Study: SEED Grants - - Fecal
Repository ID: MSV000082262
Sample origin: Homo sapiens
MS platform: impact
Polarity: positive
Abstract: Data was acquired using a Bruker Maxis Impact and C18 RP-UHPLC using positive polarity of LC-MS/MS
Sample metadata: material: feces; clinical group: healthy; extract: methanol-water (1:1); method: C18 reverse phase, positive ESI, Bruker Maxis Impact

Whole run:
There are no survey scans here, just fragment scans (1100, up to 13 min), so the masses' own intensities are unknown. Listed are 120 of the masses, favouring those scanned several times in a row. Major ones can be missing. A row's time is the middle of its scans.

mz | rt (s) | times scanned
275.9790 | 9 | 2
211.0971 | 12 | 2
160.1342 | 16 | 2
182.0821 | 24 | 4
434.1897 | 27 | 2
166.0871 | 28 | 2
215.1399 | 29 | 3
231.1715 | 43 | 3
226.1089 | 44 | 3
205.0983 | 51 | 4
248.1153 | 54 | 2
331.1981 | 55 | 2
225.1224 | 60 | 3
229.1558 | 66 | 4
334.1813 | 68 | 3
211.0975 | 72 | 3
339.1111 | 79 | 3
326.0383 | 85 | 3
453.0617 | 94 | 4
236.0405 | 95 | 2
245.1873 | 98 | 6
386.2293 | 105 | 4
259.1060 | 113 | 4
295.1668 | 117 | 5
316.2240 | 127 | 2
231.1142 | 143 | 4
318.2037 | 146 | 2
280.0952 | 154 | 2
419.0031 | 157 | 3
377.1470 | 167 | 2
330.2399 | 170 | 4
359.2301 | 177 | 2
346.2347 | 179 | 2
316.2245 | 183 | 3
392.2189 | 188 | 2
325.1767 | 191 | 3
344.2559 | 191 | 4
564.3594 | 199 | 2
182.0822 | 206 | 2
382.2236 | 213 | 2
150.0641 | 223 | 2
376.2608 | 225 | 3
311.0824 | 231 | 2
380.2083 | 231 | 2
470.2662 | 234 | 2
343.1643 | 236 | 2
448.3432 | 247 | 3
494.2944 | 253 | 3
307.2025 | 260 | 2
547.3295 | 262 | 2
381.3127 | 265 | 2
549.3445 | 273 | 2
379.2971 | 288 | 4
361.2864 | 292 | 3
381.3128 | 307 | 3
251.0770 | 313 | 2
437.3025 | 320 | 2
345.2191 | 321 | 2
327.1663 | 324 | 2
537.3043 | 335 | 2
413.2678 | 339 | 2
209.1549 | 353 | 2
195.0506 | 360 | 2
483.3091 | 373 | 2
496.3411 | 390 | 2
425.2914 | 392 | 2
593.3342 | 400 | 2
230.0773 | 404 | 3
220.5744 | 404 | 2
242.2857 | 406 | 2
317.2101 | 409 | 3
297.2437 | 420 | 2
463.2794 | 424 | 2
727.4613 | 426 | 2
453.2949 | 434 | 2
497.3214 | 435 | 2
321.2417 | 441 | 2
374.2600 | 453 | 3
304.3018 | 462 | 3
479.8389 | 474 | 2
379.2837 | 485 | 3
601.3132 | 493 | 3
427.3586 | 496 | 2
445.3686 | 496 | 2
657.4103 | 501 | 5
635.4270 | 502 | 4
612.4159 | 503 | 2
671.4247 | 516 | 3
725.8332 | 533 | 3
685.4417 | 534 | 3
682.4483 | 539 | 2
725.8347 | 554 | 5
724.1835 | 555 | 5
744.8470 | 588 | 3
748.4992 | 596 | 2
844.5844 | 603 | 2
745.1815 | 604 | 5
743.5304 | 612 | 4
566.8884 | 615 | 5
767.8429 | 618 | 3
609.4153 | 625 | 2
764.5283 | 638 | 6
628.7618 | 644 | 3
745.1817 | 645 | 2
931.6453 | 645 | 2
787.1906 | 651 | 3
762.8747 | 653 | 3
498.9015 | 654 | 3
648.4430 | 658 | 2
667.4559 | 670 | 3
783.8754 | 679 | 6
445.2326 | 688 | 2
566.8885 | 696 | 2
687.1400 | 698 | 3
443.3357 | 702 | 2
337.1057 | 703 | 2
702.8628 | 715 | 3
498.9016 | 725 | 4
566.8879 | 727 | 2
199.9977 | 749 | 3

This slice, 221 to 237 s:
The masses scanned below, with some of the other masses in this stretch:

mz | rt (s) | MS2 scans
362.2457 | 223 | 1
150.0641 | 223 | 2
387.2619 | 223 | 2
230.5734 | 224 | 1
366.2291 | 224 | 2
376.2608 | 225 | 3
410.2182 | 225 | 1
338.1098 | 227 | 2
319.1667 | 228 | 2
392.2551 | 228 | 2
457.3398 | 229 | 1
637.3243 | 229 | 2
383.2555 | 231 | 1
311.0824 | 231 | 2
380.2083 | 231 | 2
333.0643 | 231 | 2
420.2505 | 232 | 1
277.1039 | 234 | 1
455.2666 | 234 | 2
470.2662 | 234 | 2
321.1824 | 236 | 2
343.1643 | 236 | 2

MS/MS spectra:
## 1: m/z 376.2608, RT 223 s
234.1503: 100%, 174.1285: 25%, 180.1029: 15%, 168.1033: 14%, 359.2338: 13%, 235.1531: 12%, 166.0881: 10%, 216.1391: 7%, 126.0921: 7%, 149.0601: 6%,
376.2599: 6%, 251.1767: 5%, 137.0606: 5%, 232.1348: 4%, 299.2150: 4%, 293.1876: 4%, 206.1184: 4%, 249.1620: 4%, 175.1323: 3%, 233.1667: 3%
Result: Likely formula C21H33N3O3 ([M+H]+, ion C21H34N3O3+). Estimated probability 0.79.
Peaks: 376.2599: precursor; 359.2338: C21H31N2O3+ (NH3 lost); 299.2150: C19H27N2O+ (C2H7NO2 lost); 293.1876: C16H25N2O3+ (C5H9N lost); 251.1767: C14H23N2O2+; 234.1503: C14H20NO2+; 232.1348: C14H18NO2+; 216.1391: C14H18NO+; 180.1029: C10H14NO2+; 174.1285: C12H16N+; 168.1033: C9H14NO2+; 166.0881: C9H12NO2+; 149.0601: C9H9O2+; 137.0606: C8H9O2+; 126.0921: C7H12NO+

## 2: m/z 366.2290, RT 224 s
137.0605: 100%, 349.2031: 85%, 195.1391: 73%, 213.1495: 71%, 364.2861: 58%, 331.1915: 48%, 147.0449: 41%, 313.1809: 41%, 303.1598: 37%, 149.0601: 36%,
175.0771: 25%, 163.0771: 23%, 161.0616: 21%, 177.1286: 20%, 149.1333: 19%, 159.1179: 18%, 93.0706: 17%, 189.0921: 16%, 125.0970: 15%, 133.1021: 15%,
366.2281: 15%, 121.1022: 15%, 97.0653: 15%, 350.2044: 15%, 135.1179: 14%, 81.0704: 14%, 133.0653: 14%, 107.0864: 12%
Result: Likely formula C20H28O5 ([M+NH4]+, ion C20H32NO5+). Estimated probability 0.76.
Peaks: 366.2281: precursor; 349.2031: C20H29O5+ (NH3 lost); 331.1915: C20H27O4+ (H2O + NH3 lost); 313.1809: C20H25O3+ (2 H2O + NH3 lost); 303.1598: C18H23O4+; 213.1495: C12H21O3+; 195.1391: C12H19O2+; 189.0921: C12H13O2+; 177.1286: C12H17O+; 175.0771: C11H11O2+; 163.0771: C10H11O2+; 161.0616: C10H9O2+; 159.1179: C12H15+; 149.1333: C11H17+; 149.0601: C9H9O2+; 147.0449: C9H7O2+; 137.0605: C8H9O2+; 135.1179: C10H15+; 133.1021: C10H13+; 133.0653: C9H9O+; 125.0970: C8H13O+; 121.1022: C9H13+; 107.0864: C8H11+; 97.0653: C6H9O+; 93.0706: C7H9+; 81.0704: C6H9+

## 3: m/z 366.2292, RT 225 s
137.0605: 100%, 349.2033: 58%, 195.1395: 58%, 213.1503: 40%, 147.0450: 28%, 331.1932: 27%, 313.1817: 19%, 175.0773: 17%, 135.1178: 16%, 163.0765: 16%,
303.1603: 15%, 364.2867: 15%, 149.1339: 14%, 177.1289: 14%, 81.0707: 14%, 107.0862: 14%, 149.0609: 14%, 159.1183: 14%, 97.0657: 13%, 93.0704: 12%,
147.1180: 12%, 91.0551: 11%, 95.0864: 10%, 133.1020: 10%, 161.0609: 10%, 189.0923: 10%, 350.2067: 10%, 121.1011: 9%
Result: Likely formula C20H28O5 ([M+NH4]+, ion C20H32NO5+). Estimated probability 0.79.
Peaks: 349.2033: C20H29O5+ (NH3 lost); 331.1932: C20H27O4+ (H2O + NH3 lost); 313.1817: C20H25O3+ (2 H2O + NH3 lost); 303.1603: C18H23O4+; 213.1503: C12H21O3+; 195.1395: C12H19O2+; 189.0923: C12H13O2+; 177.1289: C12H17O+; 175.0773: C11H11O2+; 163.0765: C10H11O2+; 161.0609: C10H9O2+; 159.1183: C12H15+; 149.1339: C11H17+; 149.0609: C9H9O2+; 147.1180: C11H15+; 147.0450: C9H7O2+; 137.0605: C8H9O2+; 135.1178: C10H15+; 133.1020: C10H13+; 121.1011: C9H13+; 107.0862: C8H11+; 97.0657: C6H9O+; 95.0864: C7H11+; 93.0704: C7H9+; 91.0551: C7H7+; 81.0707: C6H9+

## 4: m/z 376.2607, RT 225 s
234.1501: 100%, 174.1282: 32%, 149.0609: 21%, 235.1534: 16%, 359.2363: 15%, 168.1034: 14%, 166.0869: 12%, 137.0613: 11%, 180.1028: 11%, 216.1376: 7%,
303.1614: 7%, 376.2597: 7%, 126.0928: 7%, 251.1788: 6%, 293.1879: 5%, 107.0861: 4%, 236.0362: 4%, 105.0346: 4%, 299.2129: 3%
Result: Likely formula C21H33N3O3 ([M+H]+, ion C21H34N3O3+). Estimated probability 0.77.
Peaks: 376.2597: precursor; 359.2363: C21H31N2O3+ (NH3 lost); 293.1879: C16H25N2O3+ (C5H9N lost); 234.1501: C14H20NO2+; 180.1028: C10H14NO2+; 174.1282: C12H16N+; 168.1034: C9H14NO2+; 166.0869: C9H12NO2+; 149.0609: C9H9O2+; 137.0613: C8H9O2+; 126.0928: C7H12NO+

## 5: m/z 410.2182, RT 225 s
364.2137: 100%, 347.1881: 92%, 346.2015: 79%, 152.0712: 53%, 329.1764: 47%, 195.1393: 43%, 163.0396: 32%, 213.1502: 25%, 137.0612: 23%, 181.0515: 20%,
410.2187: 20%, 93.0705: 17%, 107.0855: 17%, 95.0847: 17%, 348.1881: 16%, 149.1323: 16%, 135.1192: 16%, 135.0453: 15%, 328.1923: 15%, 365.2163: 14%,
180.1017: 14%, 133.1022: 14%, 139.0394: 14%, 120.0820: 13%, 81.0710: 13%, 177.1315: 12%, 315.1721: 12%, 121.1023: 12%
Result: Likely formula C21H31NO7 ([M+H]+, ion C21H32NO7+). Estimated probability 0.93. Class: Carboxylic acids and derivatives.
Peaks: 410.2187: precursor; 364.2137: C20H30NO5+ (CH2O2 lost); 347.1881: C20H27O5+ (CH5NO2 lost); 346.2015: C20H28NO4+ (CH2O2 + H2O lost); 329.1764: C20H25O4+; 328.1923: C20H26NO3+; 213.1502: C12H21O3+; 195.1393: C12H19O2+; 181.0515: C9H9O4+; 180.1017: C10H14NO2+; 163.0396: C9H7O3+; 152.0712: C8H10NO2+; 149.1323: C11H17+; 139.0394: C7H7O3+; 137.0612: C8H9O2+; 135.0453: C8H7O2+; 133.1022: C10H13+; 121.1023: C9H13+; 120.0820: C8H10N+; 107.0855: C8H11+; 93.0705: C7H9+; 81.0710: C6H9+
Candidates for C21H31NO7 [M+H]+, with the chance of each: 0.20 O=C(O)CCCCCCCCCCC(=O)NC(Cc1ccc(O)c(O)c1)C(=O)O (in silico); 0.80 something else

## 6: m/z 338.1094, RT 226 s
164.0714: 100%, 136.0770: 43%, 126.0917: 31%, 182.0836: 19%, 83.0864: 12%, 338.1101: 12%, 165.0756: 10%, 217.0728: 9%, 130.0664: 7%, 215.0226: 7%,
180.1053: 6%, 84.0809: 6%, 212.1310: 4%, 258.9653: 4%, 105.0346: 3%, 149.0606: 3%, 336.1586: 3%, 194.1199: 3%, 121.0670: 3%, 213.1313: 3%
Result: Fragments with one fitting formula: 136.0770 C8H10NO+, 130.0664 C9H8N+, 84.0809 C5H10N+, 83.0864 C6H11+. Often a marker: 136.0770 (tyrosine immonium); isomers are possible.

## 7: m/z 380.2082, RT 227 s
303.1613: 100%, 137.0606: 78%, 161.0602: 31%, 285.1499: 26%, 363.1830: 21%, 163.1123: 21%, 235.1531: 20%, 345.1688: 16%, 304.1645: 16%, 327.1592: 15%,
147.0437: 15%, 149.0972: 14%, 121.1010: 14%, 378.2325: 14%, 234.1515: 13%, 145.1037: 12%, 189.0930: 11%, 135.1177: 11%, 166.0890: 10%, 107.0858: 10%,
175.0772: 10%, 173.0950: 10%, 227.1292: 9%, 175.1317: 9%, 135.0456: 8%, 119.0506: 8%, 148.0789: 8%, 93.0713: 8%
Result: Mass differences fit NH3 to 363.1830, C6H10O4 to 234.1515. Fragments with one fitting formula: 135.1177 C10H15+, 107.0858 C8H11+, 93.0713 C7H9+.

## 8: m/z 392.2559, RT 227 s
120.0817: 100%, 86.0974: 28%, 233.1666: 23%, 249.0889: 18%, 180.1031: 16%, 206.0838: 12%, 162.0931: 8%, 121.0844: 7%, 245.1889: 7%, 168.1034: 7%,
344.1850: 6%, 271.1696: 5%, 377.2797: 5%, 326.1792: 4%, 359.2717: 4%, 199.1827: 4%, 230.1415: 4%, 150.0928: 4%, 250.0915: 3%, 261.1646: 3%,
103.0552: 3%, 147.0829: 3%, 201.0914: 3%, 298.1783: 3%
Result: [M+H]+ of C21H33N3O4; a weak lead is Phe-Leu-Ile, CCC(C)C(NC(=O)C(CC(C)C)NC(=O)C(N)Cc1ccccc1)C(=O)O or something close to it. Estimated probability 0.52.
Peaks: 271.1696: C18H23O2+; 249.0889: C12H13N2O4+; 245.1889: C12H25N2O3+; 233.1666: C14H21N2O+; 206.0838: C11H12NO3+; 180.1031: C10H14NO2+; 168.1034: C9H14NO2+; 162.0931: C10H12NO+; 120.0817: C8H10N+; 86.0974: C5H12N+

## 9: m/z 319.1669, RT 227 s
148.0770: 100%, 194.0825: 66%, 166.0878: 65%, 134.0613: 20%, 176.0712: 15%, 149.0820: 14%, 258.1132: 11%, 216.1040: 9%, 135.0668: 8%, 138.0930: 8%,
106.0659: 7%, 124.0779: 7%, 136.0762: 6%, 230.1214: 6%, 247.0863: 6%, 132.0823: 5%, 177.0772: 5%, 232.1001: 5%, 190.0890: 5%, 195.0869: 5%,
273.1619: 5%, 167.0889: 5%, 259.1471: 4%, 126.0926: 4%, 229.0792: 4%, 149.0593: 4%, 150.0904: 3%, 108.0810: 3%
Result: Likely formula C17H22N2O4 ([M+H]+, ion C17H23N2O4+). Estimated probability 0.86.
Peaks: 273.1619: C16H21N2O2+ (CH2O2 lost); 259.1471: C15H19N2O2+ (C2H4O2 lost); 258.1132: C15H16NO3+ (C2H7NO lost); 216.1040: C13H14NO2+; 194.0825: C10H12NO3+; 176.0712: C10H10NO2+; 166.0878: C9H12NO2+; 148.0770: C9H10NO+; 138.0930: C8H12NO+; 136.0762: C8H10NO+; 134.0613: C8H8NO+; 132.0823: C9H10N+; 126.0926: C7H12NO+; 106.0659: C7H8N+

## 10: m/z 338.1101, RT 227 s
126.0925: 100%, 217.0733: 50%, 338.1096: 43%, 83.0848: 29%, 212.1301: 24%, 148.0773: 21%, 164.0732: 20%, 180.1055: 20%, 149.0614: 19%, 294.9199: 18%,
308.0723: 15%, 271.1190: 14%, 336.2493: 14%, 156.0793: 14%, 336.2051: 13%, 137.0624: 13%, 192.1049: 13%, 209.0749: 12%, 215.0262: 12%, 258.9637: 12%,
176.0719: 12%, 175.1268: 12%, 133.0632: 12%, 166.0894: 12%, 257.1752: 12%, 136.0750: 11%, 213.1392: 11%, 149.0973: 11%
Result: Fragments with one fitting formula: 126.0925 C7H12NO+, 83.0848 C6H11+.

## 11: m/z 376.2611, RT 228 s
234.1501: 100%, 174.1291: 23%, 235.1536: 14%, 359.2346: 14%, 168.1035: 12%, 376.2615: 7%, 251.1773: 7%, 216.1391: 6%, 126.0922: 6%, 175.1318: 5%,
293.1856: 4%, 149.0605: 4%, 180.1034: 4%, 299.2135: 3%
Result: Likely formula C21H33N3O3 ([M+H]+, ion C21H34N3O3+). Estimated probability 0.93.
Peaks: 376.2615: precursor; 359.2346: C21H31N2O3+ (NH3 lost); 293.1856: C16H25N2O3+ (C5H9N lost); 251.1773: C14H23N2O2+; 234.1501: C14H20NO2+; 216.1391: C14H18NO+; 174.1291: C12H16N+; 168.1035: C9H14NO2+; 126.0922: C7H12NO+

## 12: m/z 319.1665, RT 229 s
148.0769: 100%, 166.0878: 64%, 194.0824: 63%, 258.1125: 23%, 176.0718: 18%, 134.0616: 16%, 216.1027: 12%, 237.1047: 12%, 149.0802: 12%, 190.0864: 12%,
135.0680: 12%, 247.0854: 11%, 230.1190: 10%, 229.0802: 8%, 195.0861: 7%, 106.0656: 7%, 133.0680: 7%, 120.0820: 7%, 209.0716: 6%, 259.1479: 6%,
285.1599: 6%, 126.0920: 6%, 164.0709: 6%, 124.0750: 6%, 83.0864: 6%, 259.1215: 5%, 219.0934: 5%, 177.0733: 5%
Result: Likely formula C17H22N2O4 ([M+H]+, ion C17H23N2O4+). Estimated probability 0.83.
Peaks: 258.1125: C15H16NO3+ (C2H7NO lost); 247.0854: C13H13NO4+•; 237.1047: C15H13N2O+; 230.1190: C14H16NO2+ (C3H7NO2 lost); 219.0934: C15H11N2+; 216.1027: C13H14NO2+; 194.0824: C10H12NO3+; 190.0864: C11H12NO2+; 176.0718: C10H10NO2+; 166.0878: C9H12NO2+; 164.0709: C9H10NO2+; 148.0769: C9H10NO+; 135.0680: C8H9NO+•; 134.0616: C8H8NO+; 126.0920: C7H12NO+; 120.0820: C8H10N+; 106.0656: C7H8N+; 83.0864: C6H11+

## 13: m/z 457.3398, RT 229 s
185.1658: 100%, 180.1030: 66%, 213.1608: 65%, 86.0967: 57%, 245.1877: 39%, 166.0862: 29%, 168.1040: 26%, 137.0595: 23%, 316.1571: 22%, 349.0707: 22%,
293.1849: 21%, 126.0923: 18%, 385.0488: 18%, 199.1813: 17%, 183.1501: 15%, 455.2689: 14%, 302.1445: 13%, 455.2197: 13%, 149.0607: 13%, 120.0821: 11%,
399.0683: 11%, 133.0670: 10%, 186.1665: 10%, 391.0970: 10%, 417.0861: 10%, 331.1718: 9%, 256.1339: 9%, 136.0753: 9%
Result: Fragments with one fitting formula: 168.1040 C9H14NO2+, 120.0821 C8H10N+, 86.0967 C5H12N+. Often a marker: 86.0967 (leucine or isoleucine immonium); isomers are possible.

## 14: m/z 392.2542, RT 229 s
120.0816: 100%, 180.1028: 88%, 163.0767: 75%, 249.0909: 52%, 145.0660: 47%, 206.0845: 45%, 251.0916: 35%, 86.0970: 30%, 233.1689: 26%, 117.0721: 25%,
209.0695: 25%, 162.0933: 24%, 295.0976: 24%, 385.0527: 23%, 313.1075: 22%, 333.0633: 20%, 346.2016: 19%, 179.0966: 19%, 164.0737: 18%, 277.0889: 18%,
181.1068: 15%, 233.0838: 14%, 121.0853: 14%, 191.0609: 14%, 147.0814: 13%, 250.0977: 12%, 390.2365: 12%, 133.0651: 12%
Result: Fragments with one fitting formula: 120.0816 C8H10N+, 86.0970 C5H12N+. Often a marker: 120.0816 (phenylalanine immonium), 86.0970 (leucine or isoleucine immonium); isomers are possible.

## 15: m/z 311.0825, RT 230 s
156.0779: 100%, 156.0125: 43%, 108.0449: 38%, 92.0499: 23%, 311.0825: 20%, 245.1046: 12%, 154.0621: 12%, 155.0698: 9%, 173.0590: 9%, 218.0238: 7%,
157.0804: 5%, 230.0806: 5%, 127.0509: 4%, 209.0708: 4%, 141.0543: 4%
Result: Likely Sulfadimethoxine, COc1cc(NS(=O)(=O)c2ccc(N)cc2)nc(OC)n1 (C12H14N4O4S, [M+H]+). Estimated probability 0.79. Class: Benzene and substituted derivatives.
Peaks: 311.0825: precursor; 245.1046: C12H13N4O2+ (H2O2S lost); 218.0238: C6H8N3O4S+ (C6H7N lost); 156.0779: C6H10N3O2+; 156.0125: C6H6NO2S+; 154.0621: C6H8N3O2+; 127.0509: C5H7N2O2+; 108.0449: C6H6NO+; 92.0499: C6H6N+
Candidates for C12H14N4O4S [M+H]+, with the chance of each: 0.79 Sulfadimethoxine, COc1cc(NS(=O)(=O)c2ccc(N)cc2)nc(OC)n1; 0.09 sulphamoprine, COc1cc(OC)nc(NS(=O)(=O)c2ccc(N)cc2)n1; 0.05 Sulfadoxine, COc1ncnc(NS(=O)(=O)c2ccc(N)cc2)c1OC; 0.07 something else

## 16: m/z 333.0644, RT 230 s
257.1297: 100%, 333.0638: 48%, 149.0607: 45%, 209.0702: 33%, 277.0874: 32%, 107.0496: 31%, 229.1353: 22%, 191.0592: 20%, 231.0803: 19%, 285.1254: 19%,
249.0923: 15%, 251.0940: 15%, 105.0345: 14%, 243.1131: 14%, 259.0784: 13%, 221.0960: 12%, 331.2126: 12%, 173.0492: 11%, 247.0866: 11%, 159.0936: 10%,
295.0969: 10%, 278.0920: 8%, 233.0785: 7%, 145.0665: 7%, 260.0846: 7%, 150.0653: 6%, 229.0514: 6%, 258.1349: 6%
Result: Comes out with scan 15, and the two masses fit one molecule, C12H14N4O4S, as [M+H]+ there and [M+Na]+ here. Going by this scan only: Likely inorganic or metal-containing ion. This scan alone may not settle the call. Estimated probability 0.76.

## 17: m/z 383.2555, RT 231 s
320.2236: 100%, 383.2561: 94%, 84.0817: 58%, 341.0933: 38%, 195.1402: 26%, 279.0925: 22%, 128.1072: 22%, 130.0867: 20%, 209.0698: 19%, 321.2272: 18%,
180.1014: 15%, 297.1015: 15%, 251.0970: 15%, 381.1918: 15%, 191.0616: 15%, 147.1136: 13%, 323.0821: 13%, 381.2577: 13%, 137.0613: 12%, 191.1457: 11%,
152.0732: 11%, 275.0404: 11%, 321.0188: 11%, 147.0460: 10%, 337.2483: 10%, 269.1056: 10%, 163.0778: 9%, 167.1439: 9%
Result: Best ion formula, uncertain: C20H35N2O5+. Estimated probability 0.53.
Peaks: 383.2561: precursor; 337.2483: C19H33N2O3+ (CH2O2 lost); 320.2236: C19H30NO3+ (CH5NO2 lost); 209.0698: C10H11NO4+•; 195.1402: C12H19O2+; 167.1439: C11H19O+; 147.1136: C6H15N2O2+; 147.0460: C9H7O2+; 137.0613: C8H9O2+; 130.0867: C6H12NO2+; 128.1072: C7H14NO+; 84.0817: C5H10N+

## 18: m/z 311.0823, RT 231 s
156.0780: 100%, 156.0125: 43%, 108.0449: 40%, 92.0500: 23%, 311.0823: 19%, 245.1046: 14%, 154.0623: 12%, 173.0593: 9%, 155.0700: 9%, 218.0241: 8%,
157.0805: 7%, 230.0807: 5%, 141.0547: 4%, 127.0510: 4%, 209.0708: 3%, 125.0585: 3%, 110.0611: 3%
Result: Likely Sulfadimethoxine, COc1cc(NS(=O)(=O)c2ccc(N)cc2)nc(OC)n1 (C12H14N4O4S, [M+H]+). Estimated probability 0.79.
Peaks: 311.0823: precursor; 245.1046: C12H13N4O2+ (H2O2S lost); 218.0241: C6H8N3O4S+ (C6H7N lost); 156.0780: C6H10N3O2+; 156.0125: C6H6NO2S+; 154.0623: C6H8N3O2+; 141.0547: C7H9O3+; 108.0449: C6H6NO+; 92.0500: C6H6N+
Candidates for C12H14N4O4S [M+H]+, with the chance of each: 0.79 Sulfadimethoxine, COc1cc(NS(=O)(=O)c2ccc(N)cc2)nc(OC)n1; 0.09 sulphamoprine, COc1cc(OC)nc(NS(=O)(=O)c2ccc(N)cc2)n1; 0.05 Sulfadoxine, COc1ncnc(NS(=O)(=O)c2ccc(N)cc2)c1OC; 0.07 something else

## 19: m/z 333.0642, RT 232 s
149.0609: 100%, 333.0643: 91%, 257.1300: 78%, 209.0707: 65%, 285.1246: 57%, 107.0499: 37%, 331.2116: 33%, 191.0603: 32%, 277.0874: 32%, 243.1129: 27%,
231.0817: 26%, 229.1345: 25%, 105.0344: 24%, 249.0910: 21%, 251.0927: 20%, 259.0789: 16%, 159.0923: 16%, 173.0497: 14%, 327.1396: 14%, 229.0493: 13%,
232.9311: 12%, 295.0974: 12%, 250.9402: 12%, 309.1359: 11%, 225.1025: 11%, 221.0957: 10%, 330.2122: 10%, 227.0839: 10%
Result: Appears at about the same time as scan 15, and the two masses fit one molecule, C12H14N4O4S, as [M+H]+ there and [M+Na]+ here. Going by this scan only: Likely inorganic or metal-containing ion. This scan alone may not settle the call. Estimated probability 0.76.

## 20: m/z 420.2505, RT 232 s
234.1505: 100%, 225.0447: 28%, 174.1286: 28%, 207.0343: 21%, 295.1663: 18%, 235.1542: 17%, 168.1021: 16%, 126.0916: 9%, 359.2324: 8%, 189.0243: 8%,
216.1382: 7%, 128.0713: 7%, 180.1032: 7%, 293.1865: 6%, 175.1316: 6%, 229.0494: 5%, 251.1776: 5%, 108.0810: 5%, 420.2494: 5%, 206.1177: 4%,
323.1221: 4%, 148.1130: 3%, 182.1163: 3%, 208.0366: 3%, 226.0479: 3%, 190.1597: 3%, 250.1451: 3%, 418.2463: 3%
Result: Best ion formula, uncertain: C22H34N3O5+. Estimated probability 0.76.
Peaks: 359.2324: C21H31N2O3+ (CH3NO2 lost); 295.1663: C15H23N2O4+; 293.1865: C16H25N2O3+; 251.1776: C14H23N2O2+; 234.1505: C14H20NO2+; 216.1382: C14H18NO+; 206.1177: C12H16NO2+; 180.1032: C10H14NO2+; 174.1286: C12H16N+; 168.1021: C9H14NO2+; 128.0713: C6H10NO2+; 126.0916: C7H12NO+; 108.0810: C7H10N+

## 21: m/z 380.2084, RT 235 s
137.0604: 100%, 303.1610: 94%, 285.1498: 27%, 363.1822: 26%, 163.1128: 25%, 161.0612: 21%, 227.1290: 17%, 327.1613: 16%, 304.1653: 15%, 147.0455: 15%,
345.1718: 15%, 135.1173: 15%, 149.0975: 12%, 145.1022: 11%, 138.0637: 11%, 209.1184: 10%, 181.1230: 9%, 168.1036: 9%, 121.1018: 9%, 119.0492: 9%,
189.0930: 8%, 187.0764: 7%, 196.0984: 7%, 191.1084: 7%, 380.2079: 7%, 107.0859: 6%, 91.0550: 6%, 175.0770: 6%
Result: Mass differences fit NH3 to 363.1822, H2O + NH3 to 345.1718. Formula candidates: C20H30NO6+ 0.84. Top candidate: [M+NH4]+ of C20H26O6. Assuming C20H30NO6+: fragment formulas: 363.1822 C20H27O6+, 345.1718 C20H25O5+, 327.1613 C20H23O4+, 303.1610 C18H23O4+, 285.1498 C18H21O3+, 227.1290 C12H19O4+, 209.1184 C12H17O3+, 196.0984 C10H14NO3+, 191.1084 C12H15O2+, 189.0930 C12H13O2+, 187.0764 C12H11O2+, 181.1230 C11H17O2+, 175.0770 C11H11O2+, 168.1036 C9H14NO2+, 163.1128 C11H15O+, 161.0612 C10H9O2+, 149.0975 C10H13O+, 147.0455 C9H7O2+, 145.1022 C11H13+, 137.0604 C8H9O2+, 135.1173 C10H15+, 121.1018 C9H13+, 119.0492 C8H7O+, 107.0859 C8H11+, 91.0550 C7H7+.

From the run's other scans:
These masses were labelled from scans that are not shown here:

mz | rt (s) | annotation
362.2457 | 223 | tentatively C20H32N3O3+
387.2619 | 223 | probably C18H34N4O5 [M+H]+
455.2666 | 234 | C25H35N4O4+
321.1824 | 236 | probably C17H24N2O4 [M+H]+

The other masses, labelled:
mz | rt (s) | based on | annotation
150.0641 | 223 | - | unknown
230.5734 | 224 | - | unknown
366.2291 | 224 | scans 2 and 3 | probably C20H28O5 [M+NH4]+
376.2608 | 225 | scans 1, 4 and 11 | probably C21H33N3O3 [M+H]+
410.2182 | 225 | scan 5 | probably C21H31NO7 [M+H]+
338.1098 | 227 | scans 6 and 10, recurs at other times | unknown (perhaps background, or a peak's tail)
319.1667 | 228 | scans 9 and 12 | probably C17H22N2O4 [M+H]+
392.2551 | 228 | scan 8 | tentatively Phe-Leu-Ile or an isomer, C21H33N3O4 [M+H]+
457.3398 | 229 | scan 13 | unknown
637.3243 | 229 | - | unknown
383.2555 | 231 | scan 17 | tentatively C20H35N2O5+
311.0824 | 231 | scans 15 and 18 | likely Sulfadimethoxine, C12H14N4O4S [M+H]+, often an added standard
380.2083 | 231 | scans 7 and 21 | unknown
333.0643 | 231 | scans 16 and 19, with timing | probably [M+Na]+ of the molecule that gives 311.0824 (likely Sulfadimethoxine), often an added standard
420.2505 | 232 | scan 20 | tentatively C22H34N3O5+
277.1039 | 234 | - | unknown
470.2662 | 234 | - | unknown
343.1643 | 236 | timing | probably [M+Na]+ of the molecule that gives 321.1824 (C17H24N2O4)

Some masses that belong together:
- At 231 s, 2 masses probably come from one molecule, likely Sulfadimethoxine (C12H14N4O4S), often an added standard: 311.0824 [M+H]+ and 333.0643 [M+Na]+.
- At 236 s, 2 masses probably come from one molecule, C17H24N2O4: 321.1824 [M+H]+ and 343.1643 [M+Na]+.